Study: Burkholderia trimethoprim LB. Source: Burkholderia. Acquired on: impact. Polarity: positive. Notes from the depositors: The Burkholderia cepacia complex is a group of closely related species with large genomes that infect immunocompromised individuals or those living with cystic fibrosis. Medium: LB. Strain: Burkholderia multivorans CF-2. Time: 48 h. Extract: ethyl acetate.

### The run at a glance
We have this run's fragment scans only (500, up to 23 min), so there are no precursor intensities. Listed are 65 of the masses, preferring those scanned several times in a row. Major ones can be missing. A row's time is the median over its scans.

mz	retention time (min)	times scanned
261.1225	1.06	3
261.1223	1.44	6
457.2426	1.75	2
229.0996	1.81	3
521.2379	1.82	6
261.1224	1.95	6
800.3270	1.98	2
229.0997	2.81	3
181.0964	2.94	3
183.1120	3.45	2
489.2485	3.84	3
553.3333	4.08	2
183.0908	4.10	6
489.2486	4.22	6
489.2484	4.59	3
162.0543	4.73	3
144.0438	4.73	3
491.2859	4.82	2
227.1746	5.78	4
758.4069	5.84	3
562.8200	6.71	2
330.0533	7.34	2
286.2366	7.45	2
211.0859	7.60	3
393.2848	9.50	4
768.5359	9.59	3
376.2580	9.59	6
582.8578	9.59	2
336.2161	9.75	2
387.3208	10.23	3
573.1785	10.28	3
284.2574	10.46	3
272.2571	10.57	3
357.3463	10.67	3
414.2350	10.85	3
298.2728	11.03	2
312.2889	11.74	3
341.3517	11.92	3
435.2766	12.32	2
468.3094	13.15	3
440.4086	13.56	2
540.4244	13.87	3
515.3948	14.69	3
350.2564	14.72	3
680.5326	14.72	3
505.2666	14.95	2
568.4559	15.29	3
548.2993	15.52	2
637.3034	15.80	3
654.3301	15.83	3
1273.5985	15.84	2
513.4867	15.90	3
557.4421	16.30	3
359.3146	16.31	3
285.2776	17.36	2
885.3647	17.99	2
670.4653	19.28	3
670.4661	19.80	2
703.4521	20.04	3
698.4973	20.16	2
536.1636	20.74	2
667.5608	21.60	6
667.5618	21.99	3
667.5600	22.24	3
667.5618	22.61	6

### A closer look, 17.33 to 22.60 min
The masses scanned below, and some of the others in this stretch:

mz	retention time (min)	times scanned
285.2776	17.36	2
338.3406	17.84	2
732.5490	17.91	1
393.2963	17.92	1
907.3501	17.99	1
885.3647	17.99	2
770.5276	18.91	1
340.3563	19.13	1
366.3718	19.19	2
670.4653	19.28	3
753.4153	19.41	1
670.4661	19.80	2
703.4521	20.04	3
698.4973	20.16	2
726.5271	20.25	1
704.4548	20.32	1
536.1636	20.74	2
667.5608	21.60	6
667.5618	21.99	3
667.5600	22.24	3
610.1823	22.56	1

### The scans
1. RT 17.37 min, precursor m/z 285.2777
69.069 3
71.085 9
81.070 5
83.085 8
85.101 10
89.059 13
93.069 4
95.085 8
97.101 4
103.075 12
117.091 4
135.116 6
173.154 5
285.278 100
[M+H]+ of C18H36O2; a weak lead is stearic acid, CCCCCCCCCCCCCCCCCC(=O)O or something close to it. Class: Fatty Acyls.
Peak assignments:
  69.069 C5H9+
  71.085 C5H11+
  81.070 C6H9+
  83.085 C6H11+
  85.101 C6H13+
  93.069 C7H9+
  95.085 C7H11+
  97.101 C7H13+ (loss of C11H24O2)
  103.075 C5H11O2+ (loss of C13H26)
  117.091 C6H13O2+ (loss of C12H24)
  135.116 C10H15+
  173.154 C10H21O2+ (loss of C8H16)
  285.278 precursor

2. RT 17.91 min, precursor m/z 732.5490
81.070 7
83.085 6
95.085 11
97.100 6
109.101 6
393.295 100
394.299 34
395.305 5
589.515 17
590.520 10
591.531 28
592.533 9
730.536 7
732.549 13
Tentative composition C40H79NO8P+.

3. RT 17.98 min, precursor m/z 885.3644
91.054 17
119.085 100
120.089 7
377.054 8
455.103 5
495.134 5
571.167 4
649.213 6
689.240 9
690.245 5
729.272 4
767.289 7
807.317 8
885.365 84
[M+H]+ of C53H58O8P2; best candidate, uncertain: CC(C)(c1ccccc1)c1ccc(OP2(=O)OCC3(CO2)COP(=O)(Oc2ccc(C(C)(C)c4ccccc4)cc2C(C)(C)c2ccccc2)OC3)c(C(C)(C)c2ccccc2)c1. A better scan would help confirm this.
Candidates for C53H58O8P2 [M+H]+, with the chance of each:
  CC(C)(c1ccccc1)c1ccc(OP2(=O)OCC3(CO2)COP(=O)(Oc2ccc(C(C)(C)c4ccccc4)cc2C(C)(C)c2ccccc2)OC3)c(C(C)(C)c2ccccc2)c1: 0.52
  none of these: 0.48
Peak assignments:
  91.054 C7H7+
  119.085 C9H11+
  377.054 C14H19O8P2+
  495.134 C30H24O5P+
  571.167 C36H28O5P+
  649.213 C42H34O5P+
  689.240 C38H43O8P2+ (loss of C15H16)
  807.317 C47H53O8P2+ (loss of C6H6)
  885.365 precursor

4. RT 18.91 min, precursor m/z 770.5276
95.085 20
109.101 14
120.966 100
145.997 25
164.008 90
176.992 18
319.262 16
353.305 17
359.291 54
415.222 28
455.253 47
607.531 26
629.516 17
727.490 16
Tentative composition C40H78NNaO9P+. Class: Glycerophospholipids.
Peak assignments:
  95.085 C7H11+
  109.101 C8H13+
  145.997 C2H6NNaO3P+
  164.008 C2H8NNaO4P+
  176.992 C3H7NaO5P+
  319.262 C21H35O2+
  353.305 C22H41O3+
  359.291 C22H40NaO2+
  455.253 C22H41NaO6P+

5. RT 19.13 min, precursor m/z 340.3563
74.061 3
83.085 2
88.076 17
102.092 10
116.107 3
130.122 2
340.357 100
[M+H]+ of C22H45NO; a weak lead is Docosanamide, CCCCCCCCCCCCCCCCCCCCCC(N)=O or something close to it. Class: Fatty Acyls.
Peak assignments:
  74.061 C3H8NO+
  83.085 C6H11+
  88.076 C4H10NO+
  102.092 C5H12NO+
  116.107 C6H14NO+
  130.122 C7H16NO+
  340.357 precursor

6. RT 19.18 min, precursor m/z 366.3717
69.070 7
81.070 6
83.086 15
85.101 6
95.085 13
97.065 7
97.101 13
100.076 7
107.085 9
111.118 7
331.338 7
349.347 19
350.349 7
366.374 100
C24H48NO+; most likely C24H47NO as [M+H]+. No structure assigned. Class: Fatty Acyls.
Peak assignments:
  69.070 C5H9+
  81.070 C6H9+
  83.086 C6H11+
  85.101 C6H13+
  95.085 C7H11+
  97.065 C6H9O+
  97.101 C7H13+
  100.076 C5H10NO+
  107.085 C8H11+
  111.118 C8H15+
  349.347 C24H45O+ (loss of NH3)
  366.374 precursor

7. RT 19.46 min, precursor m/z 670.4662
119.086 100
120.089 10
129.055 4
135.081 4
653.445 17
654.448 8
Tentative composition C40H64NO7+.
Peak assignments:
  119.086 C9H11+
  129.055 C6H9O3+

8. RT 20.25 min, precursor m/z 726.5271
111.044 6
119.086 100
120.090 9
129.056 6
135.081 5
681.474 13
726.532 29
Small ions: 135.081 C9H11O+, 111.044 C6H7O2+. No confident formula. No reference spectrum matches.

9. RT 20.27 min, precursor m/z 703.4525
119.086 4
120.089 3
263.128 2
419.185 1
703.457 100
Tentative composition C42H64NaO7+. A better scan would help confirm this.

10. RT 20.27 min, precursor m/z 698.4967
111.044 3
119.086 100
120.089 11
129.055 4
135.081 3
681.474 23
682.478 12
C42H68NO7+; most likely C42H64O7 as [M+NH4]+. No structure assigned.
Candidates for C42H64O7 [M+NH4]+, with the chance of each:
  CCCCCCCCCCCCCCCCCC(=O)OCC(O)C1OC(c2ccc(C)c(C)c2)OC2COC(c3ccc(C)c(C)c3)OC21: 0.33
  none of these: 0.67
Peak assignments:
  119.086 C9H11+
  682.478 C42H66O7+•

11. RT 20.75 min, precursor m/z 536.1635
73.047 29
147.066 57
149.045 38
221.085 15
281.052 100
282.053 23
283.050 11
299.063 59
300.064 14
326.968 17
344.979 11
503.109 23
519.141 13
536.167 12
Small ions: 149.045 C6H5N4O+, 147.066 C7H7N4+. No confident formula. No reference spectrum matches.

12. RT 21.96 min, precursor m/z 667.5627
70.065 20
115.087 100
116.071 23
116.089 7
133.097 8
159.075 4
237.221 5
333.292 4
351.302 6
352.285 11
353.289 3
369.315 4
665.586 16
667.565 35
C39H75N2O6+; most likely C39H74N2O6 as [M+H]+. No structure assigned. Class: Carboxylic acids and derivatives.
Candidates for C39H74N2O6 [M+H]+, with the chance of each:
  CCCCCCC=CCCCCCCCC(O)CC(=O)OC(CCCCCCCCCCCCC)CC(=O)NC(CCCN)C(=O)O (in silico): 0.11
  none of these: 0.89
Peak assignments:
  70.065 C4H8N+
  115.087 C5H11N2O+
  116.071 C5H10NO2+
  133.097 C5H13N2O2+
  237.221 C16H29O+
  352.285 C21H38NO3+
  667.565 precursor

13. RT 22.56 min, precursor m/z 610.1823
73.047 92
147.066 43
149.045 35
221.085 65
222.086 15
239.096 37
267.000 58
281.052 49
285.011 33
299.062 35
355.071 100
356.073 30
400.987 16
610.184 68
Small ions: 149.045 C6H5N4O+, 147.066 C7H7N4+. No confident formula. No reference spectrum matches.

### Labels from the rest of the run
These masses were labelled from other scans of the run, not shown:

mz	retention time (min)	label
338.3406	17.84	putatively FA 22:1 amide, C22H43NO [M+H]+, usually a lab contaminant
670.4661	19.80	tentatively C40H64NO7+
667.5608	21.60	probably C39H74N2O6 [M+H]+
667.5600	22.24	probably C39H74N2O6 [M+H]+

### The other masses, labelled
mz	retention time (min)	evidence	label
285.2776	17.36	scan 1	tentatively stearic acid or an isomer, C18H36O2 [M+H]+
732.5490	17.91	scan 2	tentatively C40H79NO8P+
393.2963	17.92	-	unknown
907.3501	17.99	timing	probably [M+Na]+ of the molecule that gives 885.3647 (C53H58O8P2), usually a lab contaminant
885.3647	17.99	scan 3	tentatively CC(C)(c1ccccc1)c1ccc(OP2(=O)OCC3(CO2)COP(=O)(Oc2ccc(C(C)(C)c4ccccc4)cc2C(C)(C)c2ccccc2)OC3)c(C(C)(C)c2ccccc2)c1, C53H58O8P2 [M+H]+, usually a lab contaminant
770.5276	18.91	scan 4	tentatively C40H78NNaO9P+
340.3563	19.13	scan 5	tentatively Docosanamide or an isomer, C22H45NO [M+H]+, usually a lab contaminant
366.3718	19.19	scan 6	probably C24H47NO [M+H]+
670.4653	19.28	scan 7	tentatively C40H64NO7+
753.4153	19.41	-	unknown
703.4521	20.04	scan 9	tentatively C42H64NaO7+
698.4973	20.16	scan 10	probably C42H64O7 [M+NH4]+
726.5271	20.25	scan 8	unknown
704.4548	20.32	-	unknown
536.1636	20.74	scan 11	unknown
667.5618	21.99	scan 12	probably C39H74N2O6 [M+H]+
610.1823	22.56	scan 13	unknown

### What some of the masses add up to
- At 17.99 min, 2 masses probably come from one molecule, tentatively CC(C)(c1ccccc1)c1ccc(OP2(=O)OCC3(CO2)COP(=O)(Oc2ccc(C(C)(C)c4ccccc4)cc2C(C)(C)c2ccccc2)OC3)c(C(C)(C)c2ccccc2)c1 (C53H58O8P2), usually a lab contaminant: 885.3647 [M+H]+ and 907.3501 [M+Na]+.